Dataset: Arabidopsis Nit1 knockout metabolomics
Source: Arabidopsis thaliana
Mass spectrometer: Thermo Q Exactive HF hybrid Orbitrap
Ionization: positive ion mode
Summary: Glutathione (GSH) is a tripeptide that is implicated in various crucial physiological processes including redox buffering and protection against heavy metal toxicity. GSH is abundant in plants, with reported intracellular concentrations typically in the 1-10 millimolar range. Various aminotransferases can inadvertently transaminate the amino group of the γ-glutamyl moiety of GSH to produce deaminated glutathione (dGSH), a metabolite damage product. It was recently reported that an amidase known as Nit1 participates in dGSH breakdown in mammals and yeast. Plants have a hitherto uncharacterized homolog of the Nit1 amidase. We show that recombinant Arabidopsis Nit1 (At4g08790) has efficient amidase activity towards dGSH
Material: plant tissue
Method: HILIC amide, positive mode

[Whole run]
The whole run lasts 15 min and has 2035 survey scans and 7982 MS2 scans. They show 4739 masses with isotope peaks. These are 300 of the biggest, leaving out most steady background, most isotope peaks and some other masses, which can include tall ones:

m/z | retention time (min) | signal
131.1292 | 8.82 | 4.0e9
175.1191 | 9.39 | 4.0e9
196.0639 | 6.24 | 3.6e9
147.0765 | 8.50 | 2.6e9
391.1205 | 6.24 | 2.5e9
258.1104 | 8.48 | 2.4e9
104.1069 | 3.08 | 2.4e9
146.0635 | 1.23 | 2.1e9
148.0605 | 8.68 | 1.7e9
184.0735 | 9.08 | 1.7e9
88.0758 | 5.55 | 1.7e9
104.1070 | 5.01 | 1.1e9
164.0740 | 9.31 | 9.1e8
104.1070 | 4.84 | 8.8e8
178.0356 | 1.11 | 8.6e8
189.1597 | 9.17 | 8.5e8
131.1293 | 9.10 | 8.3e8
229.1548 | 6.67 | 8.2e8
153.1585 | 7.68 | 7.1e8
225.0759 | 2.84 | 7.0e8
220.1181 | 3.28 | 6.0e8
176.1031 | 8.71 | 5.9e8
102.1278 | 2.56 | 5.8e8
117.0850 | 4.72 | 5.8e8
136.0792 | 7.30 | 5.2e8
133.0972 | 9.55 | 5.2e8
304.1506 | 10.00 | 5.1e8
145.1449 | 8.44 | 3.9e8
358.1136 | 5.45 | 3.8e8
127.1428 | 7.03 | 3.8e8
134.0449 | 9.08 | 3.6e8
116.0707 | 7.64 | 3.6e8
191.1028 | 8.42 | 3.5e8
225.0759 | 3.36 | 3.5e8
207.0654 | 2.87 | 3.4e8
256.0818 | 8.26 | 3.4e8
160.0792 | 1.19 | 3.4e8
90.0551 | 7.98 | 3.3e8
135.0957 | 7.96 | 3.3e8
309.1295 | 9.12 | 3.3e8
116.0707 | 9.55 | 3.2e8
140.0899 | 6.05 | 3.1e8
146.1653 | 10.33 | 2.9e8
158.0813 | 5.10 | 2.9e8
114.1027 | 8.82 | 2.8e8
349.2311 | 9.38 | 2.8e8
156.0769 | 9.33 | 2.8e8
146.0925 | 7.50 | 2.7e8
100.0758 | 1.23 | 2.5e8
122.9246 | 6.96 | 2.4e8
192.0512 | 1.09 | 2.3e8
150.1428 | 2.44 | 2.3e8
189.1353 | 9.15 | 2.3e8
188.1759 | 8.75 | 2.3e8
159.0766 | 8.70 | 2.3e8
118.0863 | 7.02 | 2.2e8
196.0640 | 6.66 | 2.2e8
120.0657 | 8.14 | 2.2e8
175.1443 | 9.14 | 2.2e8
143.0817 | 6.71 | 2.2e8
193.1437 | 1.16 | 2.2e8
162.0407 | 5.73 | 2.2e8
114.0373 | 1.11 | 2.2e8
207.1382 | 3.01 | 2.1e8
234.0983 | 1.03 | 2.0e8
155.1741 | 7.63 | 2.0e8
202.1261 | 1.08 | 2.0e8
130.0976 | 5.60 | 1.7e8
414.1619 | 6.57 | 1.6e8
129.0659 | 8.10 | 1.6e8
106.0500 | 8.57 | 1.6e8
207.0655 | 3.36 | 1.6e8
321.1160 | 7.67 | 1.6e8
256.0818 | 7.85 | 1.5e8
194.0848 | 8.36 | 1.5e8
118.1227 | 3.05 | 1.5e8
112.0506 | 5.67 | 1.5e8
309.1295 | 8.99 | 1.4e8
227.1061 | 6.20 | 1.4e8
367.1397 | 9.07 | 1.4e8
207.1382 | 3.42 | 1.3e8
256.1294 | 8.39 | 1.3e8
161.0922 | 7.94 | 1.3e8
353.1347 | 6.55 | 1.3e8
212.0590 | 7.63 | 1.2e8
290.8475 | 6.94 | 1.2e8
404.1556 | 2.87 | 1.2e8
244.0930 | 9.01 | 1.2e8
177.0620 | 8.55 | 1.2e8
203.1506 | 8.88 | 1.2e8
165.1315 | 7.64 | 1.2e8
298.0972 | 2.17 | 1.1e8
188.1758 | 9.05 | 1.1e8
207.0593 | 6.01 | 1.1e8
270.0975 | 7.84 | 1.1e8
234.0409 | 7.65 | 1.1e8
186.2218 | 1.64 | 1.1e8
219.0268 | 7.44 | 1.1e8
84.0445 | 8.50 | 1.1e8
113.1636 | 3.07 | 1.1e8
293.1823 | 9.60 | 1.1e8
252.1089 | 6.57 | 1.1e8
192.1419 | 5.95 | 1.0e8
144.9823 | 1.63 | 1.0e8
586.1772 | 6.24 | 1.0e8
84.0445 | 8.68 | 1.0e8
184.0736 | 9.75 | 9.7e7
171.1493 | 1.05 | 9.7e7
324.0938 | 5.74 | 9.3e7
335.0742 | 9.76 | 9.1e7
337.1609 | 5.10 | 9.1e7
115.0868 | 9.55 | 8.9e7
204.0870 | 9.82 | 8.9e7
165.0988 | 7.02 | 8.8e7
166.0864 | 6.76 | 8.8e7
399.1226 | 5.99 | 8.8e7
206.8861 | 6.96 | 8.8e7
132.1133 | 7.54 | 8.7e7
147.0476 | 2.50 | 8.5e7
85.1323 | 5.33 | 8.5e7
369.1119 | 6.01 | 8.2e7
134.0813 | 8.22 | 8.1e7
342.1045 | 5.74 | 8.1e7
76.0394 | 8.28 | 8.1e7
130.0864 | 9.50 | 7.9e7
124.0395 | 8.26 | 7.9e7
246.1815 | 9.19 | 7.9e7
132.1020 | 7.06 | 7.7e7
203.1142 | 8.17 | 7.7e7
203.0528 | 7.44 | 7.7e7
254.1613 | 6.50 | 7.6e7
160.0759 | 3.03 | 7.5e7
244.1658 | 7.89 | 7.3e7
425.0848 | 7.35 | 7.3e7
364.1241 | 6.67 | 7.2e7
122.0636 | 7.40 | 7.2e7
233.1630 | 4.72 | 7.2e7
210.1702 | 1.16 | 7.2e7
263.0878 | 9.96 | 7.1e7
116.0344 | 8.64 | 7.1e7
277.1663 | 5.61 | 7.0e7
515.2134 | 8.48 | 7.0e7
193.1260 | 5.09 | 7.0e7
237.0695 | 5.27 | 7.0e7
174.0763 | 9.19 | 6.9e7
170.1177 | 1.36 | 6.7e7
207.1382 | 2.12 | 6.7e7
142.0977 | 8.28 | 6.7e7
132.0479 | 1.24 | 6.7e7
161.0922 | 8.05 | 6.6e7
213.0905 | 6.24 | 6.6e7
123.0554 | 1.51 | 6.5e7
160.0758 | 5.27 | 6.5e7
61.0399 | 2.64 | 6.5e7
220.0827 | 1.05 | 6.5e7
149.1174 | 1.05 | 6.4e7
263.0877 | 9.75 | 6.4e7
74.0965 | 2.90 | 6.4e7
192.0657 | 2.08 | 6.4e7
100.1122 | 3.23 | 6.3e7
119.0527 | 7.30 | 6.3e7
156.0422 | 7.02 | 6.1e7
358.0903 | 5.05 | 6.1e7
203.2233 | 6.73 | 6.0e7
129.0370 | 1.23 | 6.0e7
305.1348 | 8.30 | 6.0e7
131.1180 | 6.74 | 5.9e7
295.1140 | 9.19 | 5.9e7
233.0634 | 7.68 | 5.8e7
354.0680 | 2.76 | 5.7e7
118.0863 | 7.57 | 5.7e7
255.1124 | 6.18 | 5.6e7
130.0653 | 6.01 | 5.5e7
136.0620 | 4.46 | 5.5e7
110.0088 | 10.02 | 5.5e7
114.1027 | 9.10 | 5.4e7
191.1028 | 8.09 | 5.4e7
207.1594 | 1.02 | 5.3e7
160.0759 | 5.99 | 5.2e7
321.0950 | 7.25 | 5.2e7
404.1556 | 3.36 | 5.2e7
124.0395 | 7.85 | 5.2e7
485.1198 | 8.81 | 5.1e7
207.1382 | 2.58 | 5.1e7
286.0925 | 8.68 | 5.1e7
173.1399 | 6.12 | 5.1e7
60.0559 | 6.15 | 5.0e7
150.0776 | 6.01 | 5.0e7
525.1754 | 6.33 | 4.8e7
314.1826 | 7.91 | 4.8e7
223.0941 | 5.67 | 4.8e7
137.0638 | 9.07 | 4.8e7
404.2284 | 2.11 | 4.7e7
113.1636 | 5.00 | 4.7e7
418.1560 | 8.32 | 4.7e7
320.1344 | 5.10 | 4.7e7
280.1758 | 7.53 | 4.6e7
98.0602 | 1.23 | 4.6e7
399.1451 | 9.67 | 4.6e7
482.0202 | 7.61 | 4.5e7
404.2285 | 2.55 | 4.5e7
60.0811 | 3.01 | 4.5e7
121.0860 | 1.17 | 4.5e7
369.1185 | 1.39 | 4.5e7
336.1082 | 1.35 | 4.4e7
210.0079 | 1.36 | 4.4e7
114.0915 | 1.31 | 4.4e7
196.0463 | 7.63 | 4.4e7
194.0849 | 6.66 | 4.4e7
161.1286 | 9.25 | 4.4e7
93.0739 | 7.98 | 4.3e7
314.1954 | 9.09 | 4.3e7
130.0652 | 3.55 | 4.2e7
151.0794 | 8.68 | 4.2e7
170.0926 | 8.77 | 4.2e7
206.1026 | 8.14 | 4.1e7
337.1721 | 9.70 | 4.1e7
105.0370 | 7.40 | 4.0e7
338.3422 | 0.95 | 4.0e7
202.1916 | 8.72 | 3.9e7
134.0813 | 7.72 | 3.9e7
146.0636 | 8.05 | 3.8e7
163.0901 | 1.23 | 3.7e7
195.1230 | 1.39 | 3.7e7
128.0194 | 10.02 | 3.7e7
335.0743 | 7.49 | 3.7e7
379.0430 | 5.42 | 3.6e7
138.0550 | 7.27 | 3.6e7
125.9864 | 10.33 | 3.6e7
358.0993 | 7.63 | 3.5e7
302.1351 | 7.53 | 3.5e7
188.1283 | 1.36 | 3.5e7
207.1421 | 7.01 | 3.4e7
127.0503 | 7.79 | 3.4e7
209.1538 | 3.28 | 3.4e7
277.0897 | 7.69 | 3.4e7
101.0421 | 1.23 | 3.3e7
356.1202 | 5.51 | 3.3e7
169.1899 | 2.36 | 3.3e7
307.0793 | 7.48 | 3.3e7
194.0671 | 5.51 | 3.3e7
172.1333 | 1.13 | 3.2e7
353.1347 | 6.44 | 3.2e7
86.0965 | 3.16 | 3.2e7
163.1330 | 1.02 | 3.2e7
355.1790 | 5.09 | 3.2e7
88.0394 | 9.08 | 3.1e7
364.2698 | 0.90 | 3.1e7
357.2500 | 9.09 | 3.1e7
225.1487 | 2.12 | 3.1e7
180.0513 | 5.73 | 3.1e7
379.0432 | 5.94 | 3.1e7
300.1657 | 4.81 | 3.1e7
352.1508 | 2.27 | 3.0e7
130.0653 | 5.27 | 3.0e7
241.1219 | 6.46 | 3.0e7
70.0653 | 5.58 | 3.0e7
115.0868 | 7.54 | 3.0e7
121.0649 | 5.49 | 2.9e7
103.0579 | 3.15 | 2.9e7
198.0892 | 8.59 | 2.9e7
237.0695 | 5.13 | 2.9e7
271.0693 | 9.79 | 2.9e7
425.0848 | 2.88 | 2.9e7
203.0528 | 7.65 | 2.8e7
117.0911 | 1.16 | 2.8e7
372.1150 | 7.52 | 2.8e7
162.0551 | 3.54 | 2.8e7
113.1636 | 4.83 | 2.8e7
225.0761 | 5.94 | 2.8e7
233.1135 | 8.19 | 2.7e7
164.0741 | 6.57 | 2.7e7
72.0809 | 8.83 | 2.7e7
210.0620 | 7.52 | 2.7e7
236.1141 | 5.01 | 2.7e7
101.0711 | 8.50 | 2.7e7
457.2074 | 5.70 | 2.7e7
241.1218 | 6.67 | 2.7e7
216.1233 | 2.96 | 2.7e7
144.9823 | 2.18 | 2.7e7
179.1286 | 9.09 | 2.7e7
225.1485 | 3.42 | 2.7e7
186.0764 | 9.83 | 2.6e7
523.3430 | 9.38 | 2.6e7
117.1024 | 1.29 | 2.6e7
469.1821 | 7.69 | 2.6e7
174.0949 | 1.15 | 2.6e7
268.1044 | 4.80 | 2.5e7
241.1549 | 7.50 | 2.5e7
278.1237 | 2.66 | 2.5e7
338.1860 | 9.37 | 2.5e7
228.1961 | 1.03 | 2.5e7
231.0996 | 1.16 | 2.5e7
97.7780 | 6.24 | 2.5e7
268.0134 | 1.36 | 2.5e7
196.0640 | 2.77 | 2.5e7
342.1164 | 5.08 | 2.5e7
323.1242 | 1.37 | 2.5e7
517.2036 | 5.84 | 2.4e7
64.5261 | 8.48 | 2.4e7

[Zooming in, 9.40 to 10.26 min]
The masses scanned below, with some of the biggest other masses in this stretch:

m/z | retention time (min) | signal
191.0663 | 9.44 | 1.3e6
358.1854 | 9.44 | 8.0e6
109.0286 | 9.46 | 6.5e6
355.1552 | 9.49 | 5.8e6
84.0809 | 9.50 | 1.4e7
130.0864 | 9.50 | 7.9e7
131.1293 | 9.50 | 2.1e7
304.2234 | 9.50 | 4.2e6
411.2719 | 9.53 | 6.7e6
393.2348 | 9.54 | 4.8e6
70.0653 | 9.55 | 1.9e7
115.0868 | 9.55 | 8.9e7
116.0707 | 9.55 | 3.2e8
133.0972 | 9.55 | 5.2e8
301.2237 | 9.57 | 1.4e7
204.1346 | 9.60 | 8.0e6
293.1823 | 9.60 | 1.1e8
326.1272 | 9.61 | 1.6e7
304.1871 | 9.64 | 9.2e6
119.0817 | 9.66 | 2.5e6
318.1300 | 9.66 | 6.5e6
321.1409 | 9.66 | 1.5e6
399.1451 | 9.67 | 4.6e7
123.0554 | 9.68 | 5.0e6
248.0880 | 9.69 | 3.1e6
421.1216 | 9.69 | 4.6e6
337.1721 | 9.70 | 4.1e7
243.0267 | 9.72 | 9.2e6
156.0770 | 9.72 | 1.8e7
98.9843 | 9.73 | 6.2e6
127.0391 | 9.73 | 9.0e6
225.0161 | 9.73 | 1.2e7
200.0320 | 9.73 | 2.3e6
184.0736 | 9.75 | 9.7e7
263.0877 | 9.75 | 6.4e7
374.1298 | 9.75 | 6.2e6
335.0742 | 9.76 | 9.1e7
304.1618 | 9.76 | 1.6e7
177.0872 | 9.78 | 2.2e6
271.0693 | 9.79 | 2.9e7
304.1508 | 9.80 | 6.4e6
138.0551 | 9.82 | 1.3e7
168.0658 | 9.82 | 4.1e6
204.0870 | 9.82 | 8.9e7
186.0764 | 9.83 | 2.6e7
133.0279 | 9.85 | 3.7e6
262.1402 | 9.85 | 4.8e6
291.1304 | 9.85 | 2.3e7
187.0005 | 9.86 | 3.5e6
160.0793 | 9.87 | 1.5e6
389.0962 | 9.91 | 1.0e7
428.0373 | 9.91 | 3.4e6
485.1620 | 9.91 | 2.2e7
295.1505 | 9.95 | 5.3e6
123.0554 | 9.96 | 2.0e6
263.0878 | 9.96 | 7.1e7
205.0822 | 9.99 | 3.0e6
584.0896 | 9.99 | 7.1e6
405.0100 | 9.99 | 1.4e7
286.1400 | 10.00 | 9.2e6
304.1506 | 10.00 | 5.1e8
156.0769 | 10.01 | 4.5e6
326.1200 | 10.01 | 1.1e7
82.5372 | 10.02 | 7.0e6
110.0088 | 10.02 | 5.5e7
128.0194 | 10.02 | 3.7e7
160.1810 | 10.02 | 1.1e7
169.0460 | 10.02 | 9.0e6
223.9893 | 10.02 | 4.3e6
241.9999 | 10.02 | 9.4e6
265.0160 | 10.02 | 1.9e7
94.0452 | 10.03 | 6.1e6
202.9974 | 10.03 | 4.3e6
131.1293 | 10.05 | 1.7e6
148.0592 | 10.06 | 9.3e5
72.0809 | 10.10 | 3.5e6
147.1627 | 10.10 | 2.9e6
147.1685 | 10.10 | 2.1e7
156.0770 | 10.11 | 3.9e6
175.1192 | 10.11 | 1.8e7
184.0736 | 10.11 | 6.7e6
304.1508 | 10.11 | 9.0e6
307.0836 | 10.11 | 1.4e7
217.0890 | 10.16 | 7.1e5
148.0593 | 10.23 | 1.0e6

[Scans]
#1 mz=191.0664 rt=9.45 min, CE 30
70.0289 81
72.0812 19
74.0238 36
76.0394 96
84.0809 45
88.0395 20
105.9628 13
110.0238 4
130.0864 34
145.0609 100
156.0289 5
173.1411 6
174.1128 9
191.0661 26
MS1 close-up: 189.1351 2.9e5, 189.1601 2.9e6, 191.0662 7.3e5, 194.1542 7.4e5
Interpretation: [M+H]+ of C6H10N2O5; best candidate, uncertain: H-ASP(GLY-OH)-OH, NC(CC(=O)NCC(=O)O)C(=O)O.
Chance of each structure for C6H10N2O5 [M+H]+:
- H-ASP(GLY-OH)-OH, NC(CC(=O)NCC(=O)O)C(=O)O (0.52)
- NC(CC(=O)O)C(=O)NCC(=O)O (0.08)
- not listed (0.40)
Fragment ions:
- 191.0661 C6H11N2O5+ precursor
- 156.0289 C6H6NO4+ (H2O + NH3 lost)
- 145.0609 C5H9N2O3+ (CH2O2 lost)
- 110.0238 C5H4NO2+
- 88.0395 C3H6NO2+ (C3H5NO3 lost)
- 84.0809 C5H10N+ (CHNO5 lost)
- 76.0394 C2H6NO2+ (C4H5NO3 lost)
- 74.0238 C2H4NO2+ (C4H7NO3 lost)
- 72.0812 C4H10N+ (C2HNO5 lost)
- 70.0289 C3H4NO+ (C3H7NO4 lost)

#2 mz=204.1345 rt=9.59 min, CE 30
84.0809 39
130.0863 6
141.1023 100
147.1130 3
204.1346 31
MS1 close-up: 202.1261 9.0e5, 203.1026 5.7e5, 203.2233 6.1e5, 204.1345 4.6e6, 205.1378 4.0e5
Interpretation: The ion is C8H18N3O3+. Class: Carboxylic acids and derivatives.
Fragment ions:
- 204.1346 C8H18N3O3+ precursor
- 141.1023 C7H13N2O+ (CH5NO2 lost)
- 130.0863 C6H12NO2+ (C2H6N2O lost)
- 84.0809 C5H10N+ (C3H8N2O3 lost)

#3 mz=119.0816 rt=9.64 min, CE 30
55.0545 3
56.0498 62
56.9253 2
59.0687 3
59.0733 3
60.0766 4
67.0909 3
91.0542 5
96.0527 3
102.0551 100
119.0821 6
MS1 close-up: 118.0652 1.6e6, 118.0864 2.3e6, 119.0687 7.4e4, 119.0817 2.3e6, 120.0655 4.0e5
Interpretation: The ion is C4H11N2O2+. Class: Carboxylic acids and derivatives.
Chance of each structure for C4H10N2O2 [M+H]+:
- N-(2-Aminoethyl)glycine, NCCNCC(=O)O (0.18)
- 2,4-Diaminobutyric acid, NCCC(N)C(=O)O (0.13)
- not listed (0.69)
Fragment ions:
- 119.0821 C4H11N2O2+ precursor
- 102.0551 C4H8NO2+ (NH3 lost)
- 56.0498 C3H6N+ (CH5NO2 lost)

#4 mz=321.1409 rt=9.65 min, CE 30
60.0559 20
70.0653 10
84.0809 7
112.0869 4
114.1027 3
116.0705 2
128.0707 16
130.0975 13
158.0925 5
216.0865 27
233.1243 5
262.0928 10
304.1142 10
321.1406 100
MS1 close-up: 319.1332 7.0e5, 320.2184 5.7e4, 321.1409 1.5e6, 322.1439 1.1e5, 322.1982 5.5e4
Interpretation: Likely formula C11H20N4O7 ([M+H]+, ion C11H21N4O7+). Class: Carboxylic acids and derivatives.
Fragment ions:
- 321.1406 C11H21N4O7+ precursor
- 304.1142 C11H18N3O7+ (NH3 lost)
- 262.0928 C10H16NO7+ (CH5N3 lost)
- 233.1243 C8H17N4O4+ (C3H4O3 lost)
- 216.0865 C9H14NO5+ (C2H7N3O2 lost)
- 158.0925 C6H12N3O2+ (C5H9NO5 lost)
- 130.0975 C5H12N3O+ (C6H9NO6 lost)
- 128.0707 C6H10NO2+ (C5H11N3O5 lost)
- 116.0705 C5H10NO2+
- 114.1027 C5H12N3+
- 112.0869 C5H10N3+
- 84.0809 C5H10N+
- 70.0653 C4H8N+

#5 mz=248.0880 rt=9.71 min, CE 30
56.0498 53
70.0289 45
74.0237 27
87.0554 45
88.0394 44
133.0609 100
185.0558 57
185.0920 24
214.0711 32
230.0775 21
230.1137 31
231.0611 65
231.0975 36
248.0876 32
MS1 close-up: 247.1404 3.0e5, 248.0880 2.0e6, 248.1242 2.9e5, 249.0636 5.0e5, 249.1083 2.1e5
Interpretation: The ion is C8H14N3O6+. Class: Carboxylic acids and derivatives.
Fragment ions:
- 248.0876 C8H14N3O6+ precursor
- 231.0611 C8H11N2O6+ (NH3 lost)
- 230.0775 C8H12N3O5+ (H2O lost)
- 185.0558 C7H9N2O4+ (CH5NO2 lost)
- 133.0609 C4H9N2O3+ (C4H5NO3 lost)
- 88.0394 C3H6NO2+ (C5H8N2O4 lost)
- 87.0554 C3H7N2O+ (C5H7NO5 lost)
- 74.0237 C2H4NO2+ (C6H10N2O4 lost)
- 70.0289 C3H4NO+ (C5H10N2O5 lost)
- 56.0498 C3H6N+ (C5H8N2O6 lost)

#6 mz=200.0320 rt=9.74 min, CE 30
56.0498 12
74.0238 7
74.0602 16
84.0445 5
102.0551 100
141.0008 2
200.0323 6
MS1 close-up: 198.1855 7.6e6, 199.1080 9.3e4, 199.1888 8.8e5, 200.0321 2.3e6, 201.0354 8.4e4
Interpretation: The ion is C4H11NO6P+. Class: Carboxylic acids and derivatives.
Fragment ions:
- 200.0323 C4H11NO6P+ precursor
- 102.0551 C4H8NO2+ (H3PO4 lost)
- 84.0445 C4H6NO+
- 74.0602 C3H8NO+ (CH3O5P lost)
- 74.0238 C2H4NO2+ (C2H7O4P lost)
- 56.0498 C3H6N+ (CH5O6P lost)

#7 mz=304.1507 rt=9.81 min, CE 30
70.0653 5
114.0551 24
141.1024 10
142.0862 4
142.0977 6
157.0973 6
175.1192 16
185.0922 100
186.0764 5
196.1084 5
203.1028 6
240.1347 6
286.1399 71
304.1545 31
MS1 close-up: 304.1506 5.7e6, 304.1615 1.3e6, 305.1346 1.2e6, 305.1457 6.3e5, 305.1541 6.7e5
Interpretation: Likely Nicotianamine, NC(CCNC(CCN1CCC1C(=O)O)C(=O)O)C(=O)O (C12H21N3O6, [M+H]+). Class: Carboxylic acids and derivatives.
Chance of each structure for C12H21N3O6 [M+H]+:
- Nicotianamine, NC(CCNC(CCN1CCC1C(=O)O)C(=O)O)C(=O)O (0.75)
- not listed (0.25)
Fragment ions:
- 286.1399 C12H20N3O5+ (H2O lost)
- 240.1347 C11H18N3O3+ (CH2O2 + H2O lost)
- 203.1028 C8H15N2O4+ (C4H7NO2 lost)
- 196.1084 C9H14N3O2+ (C3H8O4 lost)
- 186.0764 C8H12NO4+ (piece *C(CCN1CCC1C(=O)O)C(=O)O)
- 185.0922 C8H13N2O3+ (C4H9NO3 lost)
- 157.0973 C7H13N2O2+ (C5H9NO4 lost)
- 142.0977 C6H12N3O+ (C6H10O5 lost)
- 142.0862 C7H12NO2+ (C5H10N2O4 lost)
- 141.1024 C7H13N2O+ (C5H9NO5 lost)
- 114.0551 C5H8NO2+ (piece *CN1CCC1C(=O)O)
- 70.0653 C4H8N+

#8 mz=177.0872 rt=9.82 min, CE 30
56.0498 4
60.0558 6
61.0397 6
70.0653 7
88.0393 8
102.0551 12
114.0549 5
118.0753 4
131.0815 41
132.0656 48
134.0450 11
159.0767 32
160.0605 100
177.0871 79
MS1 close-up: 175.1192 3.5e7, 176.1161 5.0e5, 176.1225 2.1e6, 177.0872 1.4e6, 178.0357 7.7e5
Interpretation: Likely 2-[2-aminoethyl(carboxymethyl)amino]acetic acid, NCCN(CC(=O)O)CC(=O)O (C6H12N2O4, [M+H]+). Class: Carboxylic acids and derivatives.
Chance of each structure for C6H12N2O4 [M+H]+:
- 2-[2-aminoethyl(carboxymethyl)amino]acetic acid, NCCN(CC(=O)O)CC(=O)O (0.71)
- Ethylenediaminediacetic acid, O=C(O)CNCCNCC(=O)O (0.04)
- not listed (0.25)
Fragment ions:
- 177.0871 C6H13N2O4+ precursor
- 160.0605 C6H10NO4+ (NH3 lost)
- 159.0767 C6H11N2O3+ (H2O lost)
- 134.0450 C4H8NO4+ (C2H5N lost)
- 132.0656 C5H10NO3+ (CH3NO lost)
- 131.0815 C5H11N2O2+ (CH2O2 lost)
- 114.0549 C5H8NO2+ (CH5NO2 lost)
- 102.0551 C4H8NO2+ (C2H5NO2 lost)
- 88.0393 C3H6NO2+ (C3H7NO2 lost)
- 70.0653 C4H8N+ (C2H5NO4 lost)
- 56.0498 C3H6N+ (C3H7NO4 lost)

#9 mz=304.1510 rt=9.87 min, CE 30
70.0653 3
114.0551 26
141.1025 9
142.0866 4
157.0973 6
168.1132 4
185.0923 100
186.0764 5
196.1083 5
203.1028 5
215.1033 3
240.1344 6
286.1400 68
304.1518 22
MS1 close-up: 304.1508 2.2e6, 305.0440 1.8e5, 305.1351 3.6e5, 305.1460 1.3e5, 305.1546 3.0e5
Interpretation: Likely Nicotianamine, NC(CCNC(CCN1CCC1C(=O)O)C(=O)O)C(=O)O (C12H21N3O6, [M+H]+). Class: Carboxylic acids and derivatives.
Chance of each structure for C12H21N3O6 [M+H]+:
- Nicotianamine, NC(CCNC(CCN1CCC1C(=O)O)C(=O)O)C(=O)O (0.76)
- not listed (0.24)
Fragment ions:
- 304.1518 C12H22N3O6+ precursor
- 286.1400 C12H20N3O5+ (H2O lost)
- 240.1344 C11H18N3O3+ (CH2O2 + H2O lost)
- 203.1028 C8H15N2O4+ (C4H7NO2 lost)
- 196.1083 C9H14N3O2+ (C3H8O4 lost)
- 186.0764 C8H12NO4+ (piece *C(CCN1CCC1C(=O)O)C(=O)O)
- 185.0923 C8H13N2O3+ (C4H9NO3 lost)
- 157.0973 C7H13N2O2+ (C5H9NO4 lost)
- 142.0866 C7H12NO2+ (C5H10N2O4 lost)
- 141.1025 C7H13N2O+ (C5H9NO5 lost)
- 114.0551 C5H8NO2+ (piece *CN1CCC1C(=O)O)

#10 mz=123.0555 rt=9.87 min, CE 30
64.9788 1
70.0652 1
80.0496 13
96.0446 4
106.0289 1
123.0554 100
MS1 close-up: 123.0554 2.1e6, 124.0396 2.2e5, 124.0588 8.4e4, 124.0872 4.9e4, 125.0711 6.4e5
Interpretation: Likely Nicotinamide, NC(=O)c1cccnc1 (C6H6N2O, [M+H]+). Class: Pyridines and derivatives.
Chance of each structure for C6H6N2O [M+H]+:
- Nicotinamide, NC(=O)c1cccnc1 (0.75)
- not listed (0.25)
Fragment ions:
- 123.0554 C6H7N2O+ precursor
- 106.0289 C6H4NO+ (NH3 lost)
- 96.0446 C5H6NO+ (HCN lost)
- 80.0496 C5H6N+ (HNCO lost)

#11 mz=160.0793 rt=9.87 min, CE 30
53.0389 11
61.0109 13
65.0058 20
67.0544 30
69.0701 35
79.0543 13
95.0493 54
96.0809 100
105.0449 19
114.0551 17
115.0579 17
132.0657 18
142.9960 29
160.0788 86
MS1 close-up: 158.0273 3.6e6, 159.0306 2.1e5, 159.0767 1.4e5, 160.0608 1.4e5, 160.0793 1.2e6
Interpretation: [M+H]+ of C7H13NOS; best candidate, uncertain: 6-methylsulfinylhexanenitrile, C[S+]([O-])CCCCCC#N.
Chance of each structure for C7H13NOS [M+H]+:
- 6-methylsulfinylhexanenitrile, C[S+]([O-])CCCCCC#N (0.50)
- 6-(methylthio)hexanenitrile oxide, CSCCCCCC#[N+][O-] (0.07)
- not listed (0.43)
Fragment ions:
- 160.0788 C7H14NOS+ precursor
- 115.0579 C6H11S+ (CH3NO lost)
- 96.0809 C6H10N+ (CH4OS lost)
- 95.0493 C6H7O+
- 79.0543 C6H7+
- 69.0701 C5H9+ (C2H5NOS lost)
- 67.0544 C5H7+ (C2H7NOS lost)
- 65.0058 CH5OS+ (C6H9N lost)
- 61.0109 C2H5S+ (C5H9NO lost)
- 53.0389 C4H5+ (C3H9NOS lost)

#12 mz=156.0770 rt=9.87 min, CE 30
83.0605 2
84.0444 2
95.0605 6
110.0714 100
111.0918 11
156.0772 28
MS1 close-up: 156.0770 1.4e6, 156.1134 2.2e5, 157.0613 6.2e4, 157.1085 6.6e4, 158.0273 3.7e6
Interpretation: Likely histidine, NC(Cc1c[nH]cn1)C(=O)O (C6H9N3O2, [M+H]+). Class: Carboxylic acids and derivatives.
Chance of each structure for C6H9N3O2 [M+H]+:
- histidine, NC(Cc1c[nH]cn1)C(=O)O (0.89)
- not listed (0.11)
Fragment ions:
- 156.0772 C6H10N3O2+ precursor
- 110.0714 C5H8N3+ histidine immonium
- 95.0605 C5H7N2+ (CH3NO2 lost)

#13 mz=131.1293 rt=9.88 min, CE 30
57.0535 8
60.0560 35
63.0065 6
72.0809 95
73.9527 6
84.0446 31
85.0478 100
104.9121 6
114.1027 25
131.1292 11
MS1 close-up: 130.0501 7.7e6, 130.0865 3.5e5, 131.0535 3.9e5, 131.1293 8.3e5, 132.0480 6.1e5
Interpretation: The ion is C5H15N4+. Class: Organonitrogen compounds.
Fragment ions:
- 131.1292 C5H15N4+ precursor
- 114.1027 C5H12N3+ (NH3 lost)
- 72.0809 C4H10N+ (CH5N3 lost)

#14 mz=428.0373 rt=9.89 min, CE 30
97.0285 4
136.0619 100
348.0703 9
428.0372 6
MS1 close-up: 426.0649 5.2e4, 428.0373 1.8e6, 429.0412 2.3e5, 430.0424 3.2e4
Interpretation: [M+H]+ of C10H15N5O10P2; best candidate, uncertain: Adenosine 5'-diphosphate, Nc1ncnc2c1ncn2C1OC(COP(=O)(O)OP(=O)(O)O)C(O)C1O. Class: Purine nucleotides.
Chance of each structure for C10H15N5O10P2 [M+H]+:
- Adenosine 5'-diphosphate, Nc1ncnc2c1ncn2C1OC(COP(=O)(O)OP(=O)(O)O)C(O)C1O (0.69)
- Adenosine 3',5'-diphosphate, Nc1ncnc2c1ncn2C1OC(COP(=O)(O)O)C(OP(=O)(O)O)C1O (0.05)
- not listed (0.26)
Fragment ions:
- 428.0372 C10H16N5O10P2+ precursor
- 348.0703 C10H15N5O7P+ (HPO3 lost)
- 136.0619 C5H6N5+

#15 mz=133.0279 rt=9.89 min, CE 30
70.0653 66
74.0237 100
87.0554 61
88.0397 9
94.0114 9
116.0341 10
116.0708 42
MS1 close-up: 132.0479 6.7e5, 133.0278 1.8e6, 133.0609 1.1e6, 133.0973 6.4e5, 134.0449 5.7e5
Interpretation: By mass alone: 70.0653 C4H8N+.

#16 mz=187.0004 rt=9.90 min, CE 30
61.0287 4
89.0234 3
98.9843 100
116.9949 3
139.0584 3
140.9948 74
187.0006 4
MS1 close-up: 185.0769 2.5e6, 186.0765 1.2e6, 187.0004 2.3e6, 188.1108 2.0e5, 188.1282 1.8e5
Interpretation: Likely 3-phosphoglyceric acid, O=C(O)C(O)COP(=O)(O)O (C3H7O7P, [M+H]+). Class: Organooxygen compounds.
Chance of each structure for C3H7O7P [M+H]+:
- 3-phosphoglyceric acid, O=C(O)C(O)COP(=O)(O)O (0.72)
- 2-phosphoglyceric acid, O=C(O)C(CO)OP(=O)(O)O (0.07)
- not listed (0.21)
Fragment ions:
- 187.0006 C3H8O7P+ precursor
- 140.9948 C2H6O5P+ (CH2O2 lost)
- 98.9843 H4O4P+ (C3H4O3 lost)
- 61.0287 C2H5O2+ (CH3O5P lost)

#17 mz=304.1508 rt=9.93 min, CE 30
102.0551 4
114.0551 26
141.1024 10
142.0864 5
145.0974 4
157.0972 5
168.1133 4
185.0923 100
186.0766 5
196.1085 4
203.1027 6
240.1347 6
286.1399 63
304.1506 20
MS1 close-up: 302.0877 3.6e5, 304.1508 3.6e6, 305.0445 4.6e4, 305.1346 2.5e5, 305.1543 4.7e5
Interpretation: Likely Nicotianamine, NC(CCNC(CCN1CCC1C(=O)O)C(=O)O)C(=O)O (C12H21N3O6, [M+H]+). Class: Carboxylic acids and derivatives.
Chance of each structure for C12H21N3O6 [M+H]+:
- Nicotianamine, NC(CCNC(CCN1CCC1C(=O)O)C(=O)O)C(=O)O (0.76)
- not listed (0.24)
Fragment ions:
- 304.1506 C12H22N3O6+ precursor
- 286.1399 C12H20N3O5+ (H2O lost)
- 240.1347 C11H18N3O3+ (CH2O2 + H2O lost)
- 203.1027 C8H15N2O4+ (C4H7NO2 lost)
- 196.1085 C9H14N3O2+ (C3H8O4 lost)
- 186.0766 C8H12NO4+ (piece *C(CCN1CCC1C(=O)O)C(=O)O)
- 185.0923 C8H13N2O3+ (C4H9NO3 lost)
- 157.0972 C7H13N2O2+ (C5H9NO4 lost)
- 145.0974 C6H13N2O2+ (C6H9NO4 lost)
- 142.0864 C7H12NO2+ (C5H10N2O4 lost)
- 141.1024 C7H13N2O+ (C5H9NO5 lost)
- 114.0551 C5H8NO2+ (piece *CN1CCC1C(=O)O)

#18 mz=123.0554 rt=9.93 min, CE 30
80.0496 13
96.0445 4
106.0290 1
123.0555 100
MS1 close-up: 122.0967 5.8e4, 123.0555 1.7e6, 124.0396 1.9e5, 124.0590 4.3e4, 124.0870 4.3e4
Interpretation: Likely Nicotinamide, NC(=O)c1cccnc1 (C6H6N2O, [M+H]+). Class: Pyridines and derivatives.
Chance of each structure for C6H6N2O [M+H]+:
- Nicotinamide, NC(=O)c1cccnc1 (0.75)
- not listed (0.25)
Fragment ions:
- 123.0555 C6H7N2O+ precursor
- 106.0290 C6H4NO+ (NH3 lost)
- 96.0445 C5H6NO+ (HCN lost)
- 80.0496 C5H6N+ (HNCO lost)

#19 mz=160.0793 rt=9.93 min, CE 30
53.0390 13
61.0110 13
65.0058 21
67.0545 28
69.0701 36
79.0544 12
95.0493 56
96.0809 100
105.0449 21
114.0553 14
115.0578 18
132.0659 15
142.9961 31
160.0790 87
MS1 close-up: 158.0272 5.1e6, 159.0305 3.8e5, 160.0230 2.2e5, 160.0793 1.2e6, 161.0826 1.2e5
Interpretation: [M+H]+ of C7H13NOS; best candidate, uncertain: 6-methylsulfinylhexanenitrile, C[S+]([O-])CCCCCC#N.
Chance of each structure for C7H13NOS [M+H]+:
- 6-methylsulfinylhexanenitrile, C[S+]([O-])CCCCCC#N (0.51)
- 6-(methylthio)hexanenitrile oxide, CSCCCCCC#[N+][O-] (0.07)
- not listed (0.42)
Fragment ions:
- 160.0790 C7H14NOS+ precursor
- 115.0578 C6H11S+ (CH3NO lost)
- 96.0809 C6H10N+ (CH4OS lost)
- 95.0493 C6H7O+
- 79.0544 C6H7+
- 69.0701 C5H9+ (C2H5NOS lost)
- 67.0545 C5H7+ (C2H7NOS lost)
- 65.0058 CH5OS+ (C6H9N lost)
- 61.0110 C2H5S+ (C5H9NO lost)
- 53.0390 C4H5+ (C3H9NOS lost)

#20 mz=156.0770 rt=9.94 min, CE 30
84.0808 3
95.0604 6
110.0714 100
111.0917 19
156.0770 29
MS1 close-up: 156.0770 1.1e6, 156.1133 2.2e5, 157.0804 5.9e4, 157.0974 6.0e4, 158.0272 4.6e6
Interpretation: Likely histidine, NC(Cc1c[nH]cn1)C(=O)O (C6H9N3O2, [M+H]+). Class: Carboxylic acids and derivatives.
Chance of each structure for C6H9N3O2 [M+H]+:
- histidine, NC(Cc1c[nH]cn1)C(=O)O (0.88)
- not listed (0.12)
Fragment ions:
- 156.0770 C6H10N3O2+ precursor
- 110.0714 C5H8N3+ histidine immonium
- 95.0604 C5H7N2+ (CH3NO2 lost)

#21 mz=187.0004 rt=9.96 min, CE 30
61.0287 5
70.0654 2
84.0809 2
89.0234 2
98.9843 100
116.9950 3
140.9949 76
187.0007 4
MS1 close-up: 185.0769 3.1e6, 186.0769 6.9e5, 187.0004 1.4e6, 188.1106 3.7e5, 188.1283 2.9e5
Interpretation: Likely 3-phosphoglyceric acid, O=C(O)C(O)COP(=O)(O)O (C3H7O7P, [M+H]+). Class: Organooxygen compounds.
Chance of each structure for C3H7O7P [M+H]+:
- 3-phosphoglyceric acid, O=C(O)C(O)COP(=O)(O)O (0.72)
- 2-phosphoglyceric acid, O=C(O)C(CO)OP(=O)(O)O (0.07)
- not listed (0.21)
Fragment ions:
- 187.0007 C3H8O7P+ precursor
- 140.9949 C2H6O5P+ (CH2O2 lost)
- 98.9843 H4O4P+ (C3H4O3 lost)
- 61.0287 C2H5O2+ (CH3O5P lost)

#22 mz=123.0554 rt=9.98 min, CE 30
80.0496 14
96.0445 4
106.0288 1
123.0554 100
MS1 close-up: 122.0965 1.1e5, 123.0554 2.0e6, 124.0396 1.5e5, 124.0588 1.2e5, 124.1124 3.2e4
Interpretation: Likely Nicotinamide, NC(=O)c1cccnc1 (C6H6N2O, [M+H]+). Class: Pyridines and derivatives.
Chance of each structure for C6H6N2O [M+H]+:
- Nicotinamide, NC(=O)c1cccnc1 (0.75)
- not listed (0.25)
Fragment ions:
- 123.0554 C6H7N2O+ precursor
- 106.0288 C6H4NO+ (NH3 lost)
- 96.0445 C5H6NO+ (HCN lost)
- 80.0496 C5H6N+ (HNCO lost)

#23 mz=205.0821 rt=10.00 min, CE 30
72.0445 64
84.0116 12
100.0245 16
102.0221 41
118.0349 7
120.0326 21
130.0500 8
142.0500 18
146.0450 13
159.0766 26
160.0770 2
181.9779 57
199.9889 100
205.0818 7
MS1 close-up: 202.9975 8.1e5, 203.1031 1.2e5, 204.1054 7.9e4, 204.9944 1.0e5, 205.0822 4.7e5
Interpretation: Likely formula C7H12N2O5 ([M+H]+, ion C7H13N2O5+). Much of the strong signal is not assigned to this ion.

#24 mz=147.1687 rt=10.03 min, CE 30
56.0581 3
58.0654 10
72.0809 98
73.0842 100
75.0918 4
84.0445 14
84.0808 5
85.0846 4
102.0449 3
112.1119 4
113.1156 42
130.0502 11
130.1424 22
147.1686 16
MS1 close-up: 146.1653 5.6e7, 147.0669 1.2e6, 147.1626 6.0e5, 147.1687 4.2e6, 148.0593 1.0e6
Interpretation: The ion is C7H20N3+. The selected precursor is its M+1 isotope peak.

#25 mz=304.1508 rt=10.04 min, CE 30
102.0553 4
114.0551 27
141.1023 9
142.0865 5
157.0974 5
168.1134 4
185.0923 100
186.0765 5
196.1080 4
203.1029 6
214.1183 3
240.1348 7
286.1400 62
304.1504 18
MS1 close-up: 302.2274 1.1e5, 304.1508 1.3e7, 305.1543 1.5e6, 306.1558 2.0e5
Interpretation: Likely Nicotianamine, NC(CCNC(CCN1CCC1C(=O)O)C(=O)O)C(=O)O (C12H21N3O6, [M+H]+). Class: Carboxylic acids and derivatives.
Chance of each structure for C12H21N3O6 [M+H]+:
- Nicotianamine, NC(CCNC(CCN1CCC1C(=O)O)C(=O)O)C(=O)O (0.76)
- not listed (0.24)
Fragment ions:
- 304.1504 C12H22N3O6+ precursor
- 286.1400 C12H20N3O5+ (H2O lost)
- 240.1348 C11H18N3O3+ (CH2O2 + H2O lost)
- 203.1029 C8H15N2O4+ (C4H7NO2 lost)
- 196.1080 C9H14N3O2+ (C3H8O4 lost)
- 186.0765 C8H12NO4+ (piece *C(CCN1CCC1C(=O)O)C(=O)O)
- 185.0923 C8H13N2O3+ (C4H9NO3 lost)
- 157.0974 C7H13N2O2+ (C5H9NO4 lost)
- 142.0865 C7H12NO2+ (C5H10N2O4 lost)
- 141.1023 C7H13N2O+ (C5H9NO5 lost)
- 114.0551 C5H8NO2+ (piece *CN1CCC1C(=O)O)

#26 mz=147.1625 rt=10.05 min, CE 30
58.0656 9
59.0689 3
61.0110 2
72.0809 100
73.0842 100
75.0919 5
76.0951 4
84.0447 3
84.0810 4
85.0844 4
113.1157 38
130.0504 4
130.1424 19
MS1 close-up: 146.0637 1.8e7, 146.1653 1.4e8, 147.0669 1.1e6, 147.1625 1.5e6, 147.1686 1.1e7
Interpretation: By mass alone: 72.0809 C4H10N+, 58.0656 C3H8N+. The spectrum may be mixed.

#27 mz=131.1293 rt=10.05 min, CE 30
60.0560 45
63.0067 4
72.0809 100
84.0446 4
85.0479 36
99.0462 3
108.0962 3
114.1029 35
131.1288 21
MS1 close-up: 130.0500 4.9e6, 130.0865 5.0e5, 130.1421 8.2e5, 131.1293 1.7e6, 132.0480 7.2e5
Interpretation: Likely Agmatine, N=C(N)NCCCCN or a close isomer (C5H14N4, [M+H]+). Class: Organonitrogen compounds.
Chance of each structure for C5H14N4 [M+H]+:
- Agmatine, N=C(N)NCCCCN (0.45)
- not listed (0.55)
Fragment ions:
- 131.1288 C5H15N4+ precursor
- 114.1029 C5H12N3+ (NH3 lost)
- 72.0809 C4H10N+ (CH5N3 lost)

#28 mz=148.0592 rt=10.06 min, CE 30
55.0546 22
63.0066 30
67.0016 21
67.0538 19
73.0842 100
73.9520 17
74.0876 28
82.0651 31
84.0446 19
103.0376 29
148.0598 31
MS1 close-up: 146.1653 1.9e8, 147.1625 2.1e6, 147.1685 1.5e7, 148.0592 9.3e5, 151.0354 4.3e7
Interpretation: Precursor loses CH3NO to 103.0376. By mass alone: 84.0446 C4H6NO+, 82.0651 C5H8N+.

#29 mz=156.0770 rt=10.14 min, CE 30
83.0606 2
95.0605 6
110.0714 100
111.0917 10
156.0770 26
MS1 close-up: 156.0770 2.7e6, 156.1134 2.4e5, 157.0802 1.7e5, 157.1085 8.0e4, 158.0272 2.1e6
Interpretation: Likely histidine, NC(Cc1c[nH]cn1)C(=O)O (C6H9N3O2, [M+H]+). Class: Carboxylic acids and derivatives.
Chance of each structure for C6H9N3O2 [M+H]+:
- histidine, NC(Cc1c[nH]cn1)C(=O)O (0.90)
- not listed (0.10)
Fragment ions:
- 156.0770 C6H10N3O2+ precursor
- 110.0714 C5H8N3+ histidine immonium
- 95.0605 C5H7N2+ (CH3NO2 lost)

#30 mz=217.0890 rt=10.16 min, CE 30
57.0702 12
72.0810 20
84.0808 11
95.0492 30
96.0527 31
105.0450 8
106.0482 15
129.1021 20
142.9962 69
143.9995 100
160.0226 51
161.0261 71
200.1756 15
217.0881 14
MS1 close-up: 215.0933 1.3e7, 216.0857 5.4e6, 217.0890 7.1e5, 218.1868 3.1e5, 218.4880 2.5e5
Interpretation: Likely magnesium adduct ion: MgC4H16N3O4Na+.

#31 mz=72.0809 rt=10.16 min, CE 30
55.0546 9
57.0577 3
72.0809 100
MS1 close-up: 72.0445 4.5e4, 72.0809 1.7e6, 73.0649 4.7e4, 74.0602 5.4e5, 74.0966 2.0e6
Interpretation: The ion is C4H10N+. Possibly formed in the source.
Fragment ions:
- 72.0809 C4H10N+ precursor
- 55.0546 C4H7+ (NH3 lost)

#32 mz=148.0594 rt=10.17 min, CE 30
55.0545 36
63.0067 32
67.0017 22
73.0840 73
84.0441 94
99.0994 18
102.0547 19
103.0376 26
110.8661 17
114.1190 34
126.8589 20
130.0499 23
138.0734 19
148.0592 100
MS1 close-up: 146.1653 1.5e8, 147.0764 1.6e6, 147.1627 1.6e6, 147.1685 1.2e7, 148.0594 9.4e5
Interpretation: Precursor loses H2O to 130.0499, CH3NO to 103.0376, CH2O2 to 102.0547, CH2O2 + H2O to 84.0441. By mass alone: 130.0499 C5H8NO3+, 102.0547 C4H8NO2+, 84.0441 C4H6NO+.

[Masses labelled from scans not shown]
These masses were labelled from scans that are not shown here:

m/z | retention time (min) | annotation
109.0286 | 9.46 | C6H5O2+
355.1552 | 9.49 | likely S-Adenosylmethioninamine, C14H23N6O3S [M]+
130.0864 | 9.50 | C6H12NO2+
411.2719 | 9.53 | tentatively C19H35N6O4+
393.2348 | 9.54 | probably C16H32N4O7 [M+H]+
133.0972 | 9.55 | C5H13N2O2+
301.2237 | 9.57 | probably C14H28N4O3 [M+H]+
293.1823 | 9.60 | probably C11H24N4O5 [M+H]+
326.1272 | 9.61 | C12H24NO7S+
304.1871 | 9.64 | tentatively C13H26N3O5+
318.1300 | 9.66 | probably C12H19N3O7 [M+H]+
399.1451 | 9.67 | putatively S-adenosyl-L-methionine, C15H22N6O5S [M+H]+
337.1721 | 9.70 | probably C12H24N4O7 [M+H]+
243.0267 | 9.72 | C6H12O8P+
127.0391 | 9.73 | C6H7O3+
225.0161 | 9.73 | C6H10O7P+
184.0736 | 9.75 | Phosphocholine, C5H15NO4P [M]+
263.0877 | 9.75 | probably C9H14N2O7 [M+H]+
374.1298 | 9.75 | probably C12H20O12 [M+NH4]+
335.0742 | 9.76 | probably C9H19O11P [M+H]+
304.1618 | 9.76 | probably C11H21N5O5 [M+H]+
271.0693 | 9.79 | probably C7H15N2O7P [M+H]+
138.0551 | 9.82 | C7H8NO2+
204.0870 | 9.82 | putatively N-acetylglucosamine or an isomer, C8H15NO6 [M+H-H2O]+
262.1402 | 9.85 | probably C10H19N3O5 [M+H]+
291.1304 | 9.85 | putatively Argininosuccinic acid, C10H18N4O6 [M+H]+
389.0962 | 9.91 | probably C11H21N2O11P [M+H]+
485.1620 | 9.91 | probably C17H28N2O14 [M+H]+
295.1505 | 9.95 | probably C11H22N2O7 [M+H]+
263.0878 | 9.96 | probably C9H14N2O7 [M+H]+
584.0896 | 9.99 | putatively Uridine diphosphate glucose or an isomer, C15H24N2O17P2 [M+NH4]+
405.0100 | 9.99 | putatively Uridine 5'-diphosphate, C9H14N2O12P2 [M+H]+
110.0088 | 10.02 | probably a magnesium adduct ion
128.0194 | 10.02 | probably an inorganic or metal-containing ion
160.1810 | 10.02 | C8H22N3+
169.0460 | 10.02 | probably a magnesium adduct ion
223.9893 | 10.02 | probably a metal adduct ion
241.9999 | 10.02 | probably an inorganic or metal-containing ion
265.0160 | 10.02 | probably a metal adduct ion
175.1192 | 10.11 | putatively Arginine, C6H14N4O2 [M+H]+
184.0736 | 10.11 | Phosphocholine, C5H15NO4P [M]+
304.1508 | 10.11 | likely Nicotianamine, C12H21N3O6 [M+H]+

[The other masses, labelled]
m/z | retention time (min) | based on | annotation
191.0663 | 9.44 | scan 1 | tentatively H-ASP(GLY-OH)-OH, C6H10N2O5 [M+H]+
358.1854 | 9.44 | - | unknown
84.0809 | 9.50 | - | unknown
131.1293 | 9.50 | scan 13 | C5H15N4+
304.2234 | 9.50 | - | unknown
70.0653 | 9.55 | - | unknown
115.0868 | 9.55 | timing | probably [M+H-H2O]+ of the molecule that gives 133.0972 (C5H12N2O2)
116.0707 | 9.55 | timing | probably [M+H-NH3]+ of the molecule that gives 133.0972 (C5H12N2O2)
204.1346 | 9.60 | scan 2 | C8H18N3O3+
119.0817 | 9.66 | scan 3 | C4H11N2O2+
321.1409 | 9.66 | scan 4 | probably C11H20N4O7 [M+H]+
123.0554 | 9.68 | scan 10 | likely Nicotinamide, C6H6N2O [M+H]+
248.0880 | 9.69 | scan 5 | C8H14N3O6+
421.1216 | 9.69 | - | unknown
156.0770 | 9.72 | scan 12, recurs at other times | likely histidine, C6H9N3O2 [M+H]+ (perhaps background, or a peak's tail)
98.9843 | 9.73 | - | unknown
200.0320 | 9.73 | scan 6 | C4H11NO6P+
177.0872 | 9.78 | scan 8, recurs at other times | likely 2-[2-aminoethyl(carboxymethyl)amino]acetic acid, C6H12N2O4 [M+H]+, usually a lab contaminant (perhaps background, or a peak's tail)
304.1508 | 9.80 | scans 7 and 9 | likely Nicotianamine, C12H21N3O6 [M+H]+
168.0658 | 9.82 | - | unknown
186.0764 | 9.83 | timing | probably [M+H-2H2O]+ of the molecule that gives 204.0870 (putatively N-acetylglucosamine or an isomer)
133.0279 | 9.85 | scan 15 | unknown
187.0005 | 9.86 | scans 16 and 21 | likely 3-phosphoglyceric acid, C3H7O7P [M+H]+
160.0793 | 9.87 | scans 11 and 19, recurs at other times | tentatively 6-methylsulfinylhexanenitrile, C7H13NOS [M+H]+ (perhaps background, or a peak's tail)
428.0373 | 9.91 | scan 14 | tentatively Adenosine 5'-diphosphate, C10H15N5O10P2 [M+H]+
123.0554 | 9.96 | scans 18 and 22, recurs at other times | likely Nicotinamide, C6H6N2O [M+H]+ (perhaps background, or a peak's tail)
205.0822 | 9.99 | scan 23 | probably C7H12N2O5 [M+H]+ (the spectrum may be mixed)
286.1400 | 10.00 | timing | probably [M+H-H2O]+ of the molecule that gives 304.1506 (likely Nicotianamine)
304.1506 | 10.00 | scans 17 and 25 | likely Nicotianamine, C12H21N3O6 [M+H]+
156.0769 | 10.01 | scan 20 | likely histidine, C6H9N3O2 [M+H]+
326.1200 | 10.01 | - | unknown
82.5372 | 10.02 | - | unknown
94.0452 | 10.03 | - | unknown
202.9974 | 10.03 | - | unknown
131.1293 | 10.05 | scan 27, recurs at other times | likely Agmatine or an isomer, C5H14N4 [M+H]+ (perhaps background, or a peak's tail)
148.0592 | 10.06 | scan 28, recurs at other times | unknown (perhaps background, or a peak's tail)
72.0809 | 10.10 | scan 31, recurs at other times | C4H10N+ (perhaps background, or a peak's tail)
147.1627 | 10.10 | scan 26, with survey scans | probably an isotope peak of 146.1653
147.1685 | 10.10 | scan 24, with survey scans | probably an isotope peak of 146.1653
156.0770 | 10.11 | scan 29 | likely histidine, C6H9N3O2 [M+H]+
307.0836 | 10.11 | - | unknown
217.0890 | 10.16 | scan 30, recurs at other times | probably a magnesium adduct ion (perhaps background, or a peak's tail)
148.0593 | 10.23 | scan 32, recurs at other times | unknown (perhaps background, or a peak's tail)

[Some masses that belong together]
- At 9.55 min, 3 masses probably come from one molecule, C5H12N2O2: 133.0972 [M+H]+, 115.0868 [M+H-H2O]+ and 116.0707 [M+H-NH3]+.
- At 9.82 min, 2 masses probably come from one molecule, putatively N-acetylglucosamine or an isomer (C8H15NO6): 204.0870 [M+H-H2O]+ and 186.0764 [M+H-2H2O]+.
- At 10.00 min, 2 masses probably come from one molecule, likely Nicotianamine (C12H21N3O6): 304.1506 [M+H]+ and 286.1400 [M+H-H2O]+.